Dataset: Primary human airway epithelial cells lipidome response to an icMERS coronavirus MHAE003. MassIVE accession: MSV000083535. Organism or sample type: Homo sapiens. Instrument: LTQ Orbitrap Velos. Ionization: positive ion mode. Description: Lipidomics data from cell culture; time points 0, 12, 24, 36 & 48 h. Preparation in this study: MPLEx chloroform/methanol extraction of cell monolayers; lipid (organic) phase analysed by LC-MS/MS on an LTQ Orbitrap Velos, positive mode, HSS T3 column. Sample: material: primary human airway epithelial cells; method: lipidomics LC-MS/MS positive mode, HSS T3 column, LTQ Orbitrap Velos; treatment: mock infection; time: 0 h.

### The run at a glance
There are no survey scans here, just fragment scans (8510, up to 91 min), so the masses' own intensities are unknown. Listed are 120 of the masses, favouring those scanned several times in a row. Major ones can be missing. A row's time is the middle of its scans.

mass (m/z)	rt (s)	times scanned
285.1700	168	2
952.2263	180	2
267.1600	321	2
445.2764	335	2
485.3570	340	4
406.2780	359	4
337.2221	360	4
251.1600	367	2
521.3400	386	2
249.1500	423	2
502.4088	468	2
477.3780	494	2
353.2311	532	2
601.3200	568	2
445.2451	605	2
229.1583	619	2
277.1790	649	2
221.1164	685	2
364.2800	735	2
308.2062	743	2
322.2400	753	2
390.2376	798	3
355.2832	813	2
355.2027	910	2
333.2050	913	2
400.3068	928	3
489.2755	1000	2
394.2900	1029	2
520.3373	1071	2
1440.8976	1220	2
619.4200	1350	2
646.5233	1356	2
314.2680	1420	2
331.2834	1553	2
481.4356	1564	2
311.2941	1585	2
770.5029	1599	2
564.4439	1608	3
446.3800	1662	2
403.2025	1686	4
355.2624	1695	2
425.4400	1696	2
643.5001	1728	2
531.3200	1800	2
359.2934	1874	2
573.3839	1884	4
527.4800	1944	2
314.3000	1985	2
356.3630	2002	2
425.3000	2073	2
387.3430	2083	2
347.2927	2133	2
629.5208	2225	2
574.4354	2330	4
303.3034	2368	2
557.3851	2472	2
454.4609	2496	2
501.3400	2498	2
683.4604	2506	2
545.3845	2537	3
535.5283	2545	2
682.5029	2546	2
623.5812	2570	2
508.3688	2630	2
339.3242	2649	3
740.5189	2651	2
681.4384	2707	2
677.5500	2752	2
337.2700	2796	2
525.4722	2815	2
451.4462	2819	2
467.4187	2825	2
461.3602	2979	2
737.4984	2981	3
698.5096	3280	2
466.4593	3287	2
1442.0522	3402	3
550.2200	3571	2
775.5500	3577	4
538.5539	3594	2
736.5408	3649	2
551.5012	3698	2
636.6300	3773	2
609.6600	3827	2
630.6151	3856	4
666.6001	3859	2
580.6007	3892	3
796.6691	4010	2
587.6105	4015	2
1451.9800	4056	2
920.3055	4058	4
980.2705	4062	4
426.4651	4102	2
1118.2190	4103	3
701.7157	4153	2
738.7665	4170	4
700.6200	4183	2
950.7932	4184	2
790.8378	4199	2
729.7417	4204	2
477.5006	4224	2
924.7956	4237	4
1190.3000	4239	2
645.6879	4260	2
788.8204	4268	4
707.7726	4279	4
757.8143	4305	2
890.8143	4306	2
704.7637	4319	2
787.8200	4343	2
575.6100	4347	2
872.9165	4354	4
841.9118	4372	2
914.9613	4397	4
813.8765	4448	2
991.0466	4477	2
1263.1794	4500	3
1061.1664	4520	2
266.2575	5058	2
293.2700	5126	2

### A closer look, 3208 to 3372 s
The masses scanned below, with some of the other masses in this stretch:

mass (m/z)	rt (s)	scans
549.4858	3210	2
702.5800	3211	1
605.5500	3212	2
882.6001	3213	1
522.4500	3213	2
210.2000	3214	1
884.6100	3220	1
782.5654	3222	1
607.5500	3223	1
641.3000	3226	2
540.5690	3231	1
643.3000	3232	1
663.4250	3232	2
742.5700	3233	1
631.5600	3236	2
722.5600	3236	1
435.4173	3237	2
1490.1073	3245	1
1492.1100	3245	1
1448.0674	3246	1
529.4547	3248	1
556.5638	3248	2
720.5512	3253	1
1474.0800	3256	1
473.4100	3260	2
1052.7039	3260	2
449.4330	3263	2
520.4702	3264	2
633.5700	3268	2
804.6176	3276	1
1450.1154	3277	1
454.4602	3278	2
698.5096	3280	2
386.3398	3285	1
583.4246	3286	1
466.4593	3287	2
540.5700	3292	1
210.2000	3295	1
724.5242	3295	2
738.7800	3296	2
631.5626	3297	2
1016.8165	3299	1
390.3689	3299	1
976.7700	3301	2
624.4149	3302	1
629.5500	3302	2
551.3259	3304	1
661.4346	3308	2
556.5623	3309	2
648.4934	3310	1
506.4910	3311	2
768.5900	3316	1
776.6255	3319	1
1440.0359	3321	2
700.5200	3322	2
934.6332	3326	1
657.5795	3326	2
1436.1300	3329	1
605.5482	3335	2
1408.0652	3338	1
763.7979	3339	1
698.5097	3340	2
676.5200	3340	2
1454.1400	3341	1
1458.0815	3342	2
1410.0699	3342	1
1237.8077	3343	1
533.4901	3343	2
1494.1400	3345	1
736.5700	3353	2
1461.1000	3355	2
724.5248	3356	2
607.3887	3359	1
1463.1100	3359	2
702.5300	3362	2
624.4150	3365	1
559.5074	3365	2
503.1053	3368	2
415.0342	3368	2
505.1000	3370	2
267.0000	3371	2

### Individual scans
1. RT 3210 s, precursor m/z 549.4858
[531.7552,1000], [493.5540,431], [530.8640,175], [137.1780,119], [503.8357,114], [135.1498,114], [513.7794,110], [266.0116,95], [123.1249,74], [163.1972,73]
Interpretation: Composition C35H65O4+; not identified further. This scan alone may not settle the call.

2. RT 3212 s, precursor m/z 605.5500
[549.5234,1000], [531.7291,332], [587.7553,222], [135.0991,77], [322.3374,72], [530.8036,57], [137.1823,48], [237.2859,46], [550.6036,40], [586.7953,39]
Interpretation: Ion C39H73O4+, likely [M+H-H2O]+ of C39H74O5; structure open. This scan alone may not settle the call.
Annotated peaks: 549.5234: C36H69O3+ loss of C3H4O

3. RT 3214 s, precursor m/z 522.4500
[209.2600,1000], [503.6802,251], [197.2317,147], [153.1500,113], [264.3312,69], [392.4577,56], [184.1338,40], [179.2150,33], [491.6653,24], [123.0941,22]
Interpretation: Composition C32H60NO4+; not identified further. This scan alone may not settle the call. Some main peaks are unassigned, so the spectrum may be mixed.

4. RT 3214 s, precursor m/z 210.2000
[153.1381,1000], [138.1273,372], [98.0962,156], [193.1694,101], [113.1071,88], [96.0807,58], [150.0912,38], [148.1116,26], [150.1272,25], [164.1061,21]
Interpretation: No annotation.

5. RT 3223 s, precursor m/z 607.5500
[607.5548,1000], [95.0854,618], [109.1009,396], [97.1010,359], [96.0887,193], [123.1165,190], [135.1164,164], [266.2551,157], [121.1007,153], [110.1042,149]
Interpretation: Small ions: 135.1164 C10H15+, 123.1165 C9H15+, 121.1007 C9H13+, 109.1009 C8H13+, 97.1010 C7H13+, 95.0854 C7H11+.

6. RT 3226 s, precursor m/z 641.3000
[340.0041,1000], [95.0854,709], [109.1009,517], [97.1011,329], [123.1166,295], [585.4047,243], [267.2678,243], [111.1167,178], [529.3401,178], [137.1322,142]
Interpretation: Small ions: 137.1322 C10H17+, 123.1166 C9H15+, 111.1167 C8H15+, 109.1009 C8H13+, 97.1011 C7H13+, 95.0854 C7H11+.

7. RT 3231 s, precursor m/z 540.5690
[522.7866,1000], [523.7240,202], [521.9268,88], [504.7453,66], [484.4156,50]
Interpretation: Ion formula probably C35H74NO2+.

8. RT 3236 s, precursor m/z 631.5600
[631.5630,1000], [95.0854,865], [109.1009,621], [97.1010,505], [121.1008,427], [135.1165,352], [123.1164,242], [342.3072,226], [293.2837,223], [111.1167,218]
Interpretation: Ion formula probably C41H75O4+.
Annotated peaks: 95.0854: C7H11+; 97.1010: C7H13+; 109.1009: C8H13+; 111.1167: C8H15+; 121.1008: C9H13+; 123.1164: C9H15+; 135.1165: C10H15+; 293.2837: C20H37O+; 631.5630: C41H75O4+ precursor

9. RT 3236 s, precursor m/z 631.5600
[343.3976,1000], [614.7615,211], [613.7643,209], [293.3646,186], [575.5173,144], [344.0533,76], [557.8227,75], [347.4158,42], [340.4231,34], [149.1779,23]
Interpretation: Ion formula probably C41H75O4+. This scan alone may not settle the call. Some main peaks are unassigned, so the spectrum may be mixed.

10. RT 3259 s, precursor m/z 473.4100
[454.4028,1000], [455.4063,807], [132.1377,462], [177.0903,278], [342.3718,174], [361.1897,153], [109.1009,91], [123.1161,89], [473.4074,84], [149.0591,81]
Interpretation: Small ions: 132.1377 C7H18NO+, 123.1161 C9H15+, 109.1009 C8H13+.

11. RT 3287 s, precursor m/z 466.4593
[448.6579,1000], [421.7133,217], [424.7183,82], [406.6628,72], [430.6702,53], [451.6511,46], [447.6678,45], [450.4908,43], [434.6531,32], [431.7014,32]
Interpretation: Ion formula probably C30H60NO2+. This scan alone may not settle the call.

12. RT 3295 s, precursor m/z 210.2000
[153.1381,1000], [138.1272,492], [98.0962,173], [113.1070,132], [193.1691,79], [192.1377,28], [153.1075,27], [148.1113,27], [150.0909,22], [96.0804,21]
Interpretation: Not annotated.

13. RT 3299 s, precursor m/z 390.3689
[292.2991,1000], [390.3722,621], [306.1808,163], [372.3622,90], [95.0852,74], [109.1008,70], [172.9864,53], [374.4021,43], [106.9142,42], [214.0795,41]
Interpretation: Tentative formulas, best first: C26H48NO+, score 0.81. Top candidate: [M+H]+ of C26H47NO. Under C26H48NO+: assigned product ions: 372.3622 C26H46N+, 292.2991 C20H38N+, 109.1008 C8H13+, 95.0852 C7H11+.

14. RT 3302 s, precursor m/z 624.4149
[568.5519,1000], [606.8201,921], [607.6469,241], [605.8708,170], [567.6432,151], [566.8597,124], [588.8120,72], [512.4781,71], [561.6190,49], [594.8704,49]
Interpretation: Ion formula probably C38H59NO4P+. Another ion of the same compound would help confirm this.

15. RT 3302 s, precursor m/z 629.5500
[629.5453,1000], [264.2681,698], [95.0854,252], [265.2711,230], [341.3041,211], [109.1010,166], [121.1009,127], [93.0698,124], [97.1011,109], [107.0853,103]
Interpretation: Small ions: 121.1009 C9H13+, 109.1010 C8H13+, 107.0853 C8H11+, 97.1011 C7H13+, 95.0854 C7H11+, 93.0698 C7H9+.

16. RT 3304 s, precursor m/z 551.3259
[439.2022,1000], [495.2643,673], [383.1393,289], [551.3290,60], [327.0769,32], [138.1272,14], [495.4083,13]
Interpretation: [M+H]+ of C34H47O4P; a weak lead is bis(2,4-ditert-butylphenyl) phenyl phosphate, CC(C)(C)c1ccc(OP(=O)(Oc2ccccc2)Oc2ccc(C(C)(C)C)cc2C(C)(C)C)c(C(C)(C)C)c1 or something close to it.
Annotated peaks: 383.1393: C22H24O4P+; 439.2022: C26H32O4P+; 495.2643: C30H40O4P+ loss of C4H8; 551.3290: C34H48O4P+ precursor
Chance of each structure for C34H47O4P [M+H]+: bis(2,4-ditert-butylphenyl) phenyl phosphate, CC(C)(C)c1ccc(OP(=O)(Oc2ccccc2)Oc2ccc(C(C)(C)C)cc2C(C)(C)C)c(C(C)(C)C)c1 (0.34); other (0.66)

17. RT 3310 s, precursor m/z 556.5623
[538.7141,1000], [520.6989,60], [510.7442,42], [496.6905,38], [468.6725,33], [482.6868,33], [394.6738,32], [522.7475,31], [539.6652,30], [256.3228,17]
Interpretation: Ion formula probably C35H74NO3+. This scan alone may not settle the call. Some main peaks are unassigned, so the spectrum may be mixed.

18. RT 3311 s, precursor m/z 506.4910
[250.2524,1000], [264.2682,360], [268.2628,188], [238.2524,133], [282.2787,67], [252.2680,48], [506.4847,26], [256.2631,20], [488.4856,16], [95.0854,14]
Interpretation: Cer 33:1;O2, C33H65NO3, [M+H-H2O]+; ceramide by its class-specific fragments.
Annotated peaks: 238.2524: C16H32N+; 250.2524: C17H32N+; 252.2680: C17H34N+; 264.2682: C18H34N+; 268.2628: C17H34NO+; 282.2787: C18H36NO+

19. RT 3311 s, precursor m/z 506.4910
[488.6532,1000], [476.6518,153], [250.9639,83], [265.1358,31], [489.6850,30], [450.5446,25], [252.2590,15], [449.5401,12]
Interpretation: Composition C33H64NO2+; not identified further. This scan alone may not settle the call. Some main peaks are unassigned, so the spectrum may be mixed.

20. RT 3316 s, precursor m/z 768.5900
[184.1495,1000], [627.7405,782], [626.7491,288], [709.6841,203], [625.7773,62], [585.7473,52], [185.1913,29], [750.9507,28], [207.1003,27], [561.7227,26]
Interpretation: Ion formula probably C44H83NO7P+. This scan alone may not settle the call. Some main peaks are unassigned, so the spectrum may be mixed.

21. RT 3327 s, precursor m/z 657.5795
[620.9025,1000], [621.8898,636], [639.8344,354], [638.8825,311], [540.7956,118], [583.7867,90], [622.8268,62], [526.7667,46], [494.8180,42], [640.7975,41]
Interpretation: Ion formula probably C43H77O4+. This scan alone may not settle the call. Some main peaks are unassigned, so the spectrum may be mixed.

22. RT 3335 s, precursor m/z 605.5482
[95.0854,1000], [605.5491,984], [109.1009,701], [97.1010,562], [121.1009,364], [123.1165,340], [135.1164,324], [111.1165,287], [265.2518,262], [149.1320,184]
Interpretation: Ion C39H73O4+, likely [M+H-H2O]+ of C39H74O5; structure open.
Annotated peaks: 95.0854: C7H11+; 97.1010: C7H13+; 109.1009: C8H13+; 111.1165: C8H15+; 121.1009: C9H13+; 123.1165: C9H15+; 135.1164: C10H15+; 149.1320: C11H17+; 265.2518: C18H33O+; 605.5491: C39H73O4+ precursor

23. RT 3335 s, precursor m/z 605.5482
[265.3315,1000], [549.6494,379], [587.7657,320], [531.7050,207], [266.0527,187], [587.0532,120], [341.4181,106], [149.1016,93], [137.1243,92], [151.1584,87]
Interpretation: Composition C39H73O4+; not identified further. This scan alone may not settle the call.

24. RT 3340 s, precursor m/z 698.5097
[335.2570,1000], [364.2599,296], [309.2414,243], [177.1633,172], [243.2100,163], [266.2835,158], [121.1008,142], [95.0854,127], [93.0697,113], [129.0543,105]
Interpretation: Composition C39H73NO7P+; not identified further.
Annotated peaks: 93.0697: C7H9+; 95.0854: C7H11+; 121.1008: C9H13+; 129.0543: C6H9O3+; 177.1633: C13H21+; 243.2100: C18H27+; 266.2835: C18H36N+; 309.2414: C19H33O3+; 335.2570: C21H35O3+; 364.2599: C18H39NO4P+

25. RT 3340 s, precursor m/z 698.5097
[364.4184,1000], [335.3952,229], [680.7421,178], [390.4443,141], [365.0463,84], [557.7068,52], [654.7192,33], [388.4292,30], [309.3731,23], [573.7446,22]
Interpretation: Composition C39H73NO7P+; not identified further. This scan alone may not settle the call. Some main peaks are unassigned, so the spectrum may be mixed.

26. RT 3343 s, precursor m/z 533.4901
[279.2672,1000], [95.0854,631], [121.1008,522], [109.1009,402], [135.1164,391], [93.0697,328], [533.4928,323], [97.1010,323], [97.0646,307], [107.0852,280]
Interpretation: Composition C35H65O3+; not identified further.
Annotated peaks: 93.0697: C7H9+; 95.0854: C7H11+; 97.0646: C6H9O+; 97.1010: C7H13+; 107.0852: C8H11+; 109.1009: C8H13+; 121.1008: C9H13+; 135.1164: C10H15+; 279.2672: C19H35O+; 533.4928: C35H65O3+ precursor

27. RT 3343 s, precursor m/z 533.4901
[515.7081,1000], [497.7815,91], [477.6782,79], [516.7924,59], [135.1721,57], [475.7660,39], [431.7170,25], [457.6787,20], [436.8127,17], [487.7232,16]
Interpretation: Composition C35H65O3+; not identified further. This scan alone may not settle the call. Some main peaks are unassigned, so the spectrum may be mixed.

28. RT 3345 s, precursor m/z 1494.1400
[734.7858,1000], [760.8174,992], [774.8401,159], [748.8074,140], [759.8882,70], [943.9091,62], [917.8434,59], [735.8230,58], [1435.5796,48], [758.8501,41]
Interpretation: Ion formula probably C80H164N2NaO16P2+. Another ion of the same compound would help confirm this. Some main peaks are unassigned, so the spectrum may be mixed.

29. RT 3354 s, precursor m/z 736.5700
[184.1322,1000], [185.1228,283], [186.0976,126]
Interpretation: Ion formula probably C43H78NO8+. This scan alone may not settle the call.
Annotated peaks: 184.1322: C10H18NO2+

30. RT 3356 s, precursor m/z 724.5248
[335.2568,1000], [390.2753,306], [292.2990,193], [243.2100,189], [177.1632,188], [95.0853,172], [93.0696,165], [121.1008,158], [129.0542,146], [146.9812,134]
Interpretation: Composition C41H75NO7P+; not identified further.
Annotated peaks: 93.0696: C7H9+; 95.0853: C7H11+; 121.1008: C9H13+; 129.0542: C6H9O3+; 177.1632: C13H21+; 243.2100: C18H27+; 292.2990: C20H38N+; 335.2568: C21H35O3+; 390.2753: C20H41NO4P+

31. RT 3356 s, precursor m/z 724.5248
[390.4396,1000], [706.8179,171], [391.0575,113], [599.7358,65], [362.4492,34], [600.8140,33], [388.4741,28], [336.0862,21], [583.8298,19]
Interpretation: Ion formula probably C41H75NO7P+. Some main peaks are unassigned, so the spectrum may be mixed.

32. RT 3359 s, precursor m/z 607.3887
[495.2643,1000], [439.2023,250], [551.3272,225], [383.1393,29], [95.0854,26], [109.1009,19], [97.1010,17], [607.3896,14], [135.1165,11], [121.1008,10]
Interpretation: Ion C38H56O4P+, likely [M+H]+ of C38H55O4P; structure open.
Annotated peaks: 439.2023: C26H32O4P+; 495.2643: C30H40O4P+; 551.3272: C34H48O4P+ loss of C4H8; 607.3896: C38H56O4P+ precursor
Chance of each structure for C38H55O4P [M+H]+: CC(C)(C)c1ccc(OP(=O)(Oc2ccc(C(C)(C)C)cc2C(C)(C)C)Oc2ccc(C(C)(C)C)cc2C(C)(C)C)cc1 (in silico) (0.16); (2-tert-butylphenyl) bis(2,4-ditert-butylphenyl) phosphate, CC(C)(C)c1ccc(OP(=O)(Oc2ccccc2C(C)(C)C)Oc2ccc(C(C)(C)C)cc2C(C)(C)C)c(C(C)(C)C)c1 (0.04); other (0.80)

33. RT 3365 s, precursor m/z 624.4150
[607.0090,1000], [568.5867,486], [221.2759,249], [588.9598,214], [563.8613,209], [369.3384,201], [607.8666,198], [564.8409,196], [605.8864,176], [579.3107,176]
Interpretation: Ion formula probably C38H59NO4P+. Another ion of the same compound would help confirm this.

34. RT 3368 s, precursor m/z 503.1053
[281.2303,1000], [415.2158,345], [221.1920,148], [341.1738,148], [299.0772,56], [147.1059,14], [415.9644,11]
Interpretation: Reads as siloxane background ion. This scan alone may not settle the call.

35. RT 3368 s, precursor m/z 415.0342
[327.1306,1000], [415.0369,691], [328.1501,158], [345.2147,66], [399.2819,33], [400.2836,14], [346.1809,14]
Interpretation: Reads as inorganic or metal-containing ion. This scan alone may not settle the call.

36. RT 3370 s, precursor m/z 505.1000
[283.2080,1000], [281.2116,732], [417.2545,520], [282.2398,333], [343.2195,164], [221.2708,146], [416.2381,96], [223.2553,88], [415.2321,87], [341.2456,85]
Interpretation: Reads as siloxane background ion. This scan alone may not settle the call.

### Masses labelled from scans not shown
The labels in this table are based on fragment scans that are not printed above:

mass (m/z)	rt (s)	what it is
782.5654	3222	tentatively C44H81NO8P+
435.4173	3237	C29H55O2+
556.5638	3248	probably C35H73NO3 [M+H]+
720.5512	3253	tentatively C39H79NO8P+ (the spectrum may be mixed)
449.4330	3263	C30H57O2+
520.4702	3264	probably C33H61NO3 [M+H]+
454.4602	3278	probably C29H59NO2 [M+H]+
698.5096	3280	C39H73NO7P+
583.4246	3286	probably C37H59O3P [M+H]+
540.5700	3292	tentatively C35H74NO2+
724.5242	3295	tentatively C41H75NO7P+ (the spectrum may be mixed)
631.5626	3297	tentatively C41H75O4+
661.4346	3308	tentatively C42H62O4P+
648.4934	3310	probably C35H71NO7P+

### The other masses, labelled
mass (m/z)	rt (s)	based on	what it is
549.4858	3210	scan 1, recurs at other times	probably C35H65O4+ (perhaps background, or a peak's tail)
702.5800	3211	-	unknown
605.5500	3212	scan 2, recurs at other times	probably C39H74O5 [M+H-H2O]+ (perhaps background, or a peak's tail)
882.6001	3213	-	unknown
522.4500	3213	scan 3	probably C32H60NO4+ (the spectrum may be mixed)
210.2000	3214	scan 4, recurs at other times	unknown (perhaps background, or a peak's tail)
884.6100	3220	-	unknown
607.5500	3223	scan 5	unknown
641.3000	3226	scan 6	unknown
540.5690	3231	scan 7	tentatively C35H74NO2+
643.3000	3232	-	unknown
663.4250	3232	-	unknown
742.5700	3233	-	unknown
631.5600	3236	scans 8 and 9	tentatively C41H75O4+
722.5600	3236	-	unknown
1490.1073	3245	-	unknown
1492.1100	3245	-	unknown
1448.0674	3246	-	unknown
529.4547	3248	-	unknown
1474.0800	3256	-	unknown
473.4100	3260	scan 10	unknown
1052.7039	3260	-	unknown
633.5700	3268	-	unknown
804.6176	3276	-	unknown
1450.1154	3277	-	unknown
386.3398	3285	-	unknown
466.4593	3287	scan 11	tentatively C30H60NO2+
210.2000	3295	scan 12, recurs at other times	unknown (perhaps background, or a peak's tail)
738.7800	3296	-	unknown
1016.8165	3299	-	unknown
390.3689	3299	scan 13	unknown
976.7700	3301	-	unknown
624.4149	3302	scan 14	tentatively C38H59NO4P+
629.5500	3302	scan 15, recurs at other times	unknown (perhaps background, or a peak's tail)
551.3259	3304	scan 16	tentatively bis(2,4-ditert-butylphenyl) phenyl phosphate or an isomer, C34H47O4P [M+H]+, usually a lab contaminant
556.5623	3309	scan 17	tentatively C35H74NO3+ (the spectrum may be mixed)
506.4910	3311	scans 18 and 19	Cer 33:1;O2, C33H65NO3 [M+H-H2O]+
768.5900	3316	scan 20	tentatively C44H83NO7P+ (the spectrum may be mixed)
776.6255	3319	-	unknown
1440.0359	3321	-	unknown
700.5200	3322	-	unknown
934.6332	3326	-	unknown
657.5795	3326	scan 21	tentatively C43H77O4+ (the spectrum may be mixed)
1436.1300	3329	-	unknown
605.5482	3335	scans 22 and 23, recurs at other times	probably C39H74O5 [M+H-H2O]+ (perhaps background, or a peak's tail)
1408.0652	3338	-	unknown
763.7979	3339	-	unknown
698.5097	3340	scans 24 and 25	C39H73NO7P+
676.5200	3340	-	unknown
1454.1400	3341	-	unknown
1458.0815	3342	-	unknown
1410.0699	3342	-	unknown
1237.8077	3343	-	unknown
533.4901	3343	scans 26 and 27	C35H65O3+
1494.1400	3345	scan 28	tentatively C80H164N2NaO16P2+ (the spectrum may be mixed)
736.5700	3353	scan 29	tentatively C43H78NO8+
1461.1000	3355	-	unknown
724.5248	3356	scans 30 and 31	C41H75NO7P+
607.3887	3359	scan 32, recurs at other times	probably C38H55O4P [M+H]+ (perhaps background, or a peak's tail)
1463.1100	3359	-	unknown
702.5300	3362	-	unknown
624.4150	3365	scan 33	tentatively C38H59NO4P+
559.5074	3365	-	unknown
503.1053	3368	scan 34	probably a siloxane background ion
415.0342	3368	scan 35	probably an inorganic or metal-containing ion
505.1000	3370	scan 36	probably a siloxane background ion
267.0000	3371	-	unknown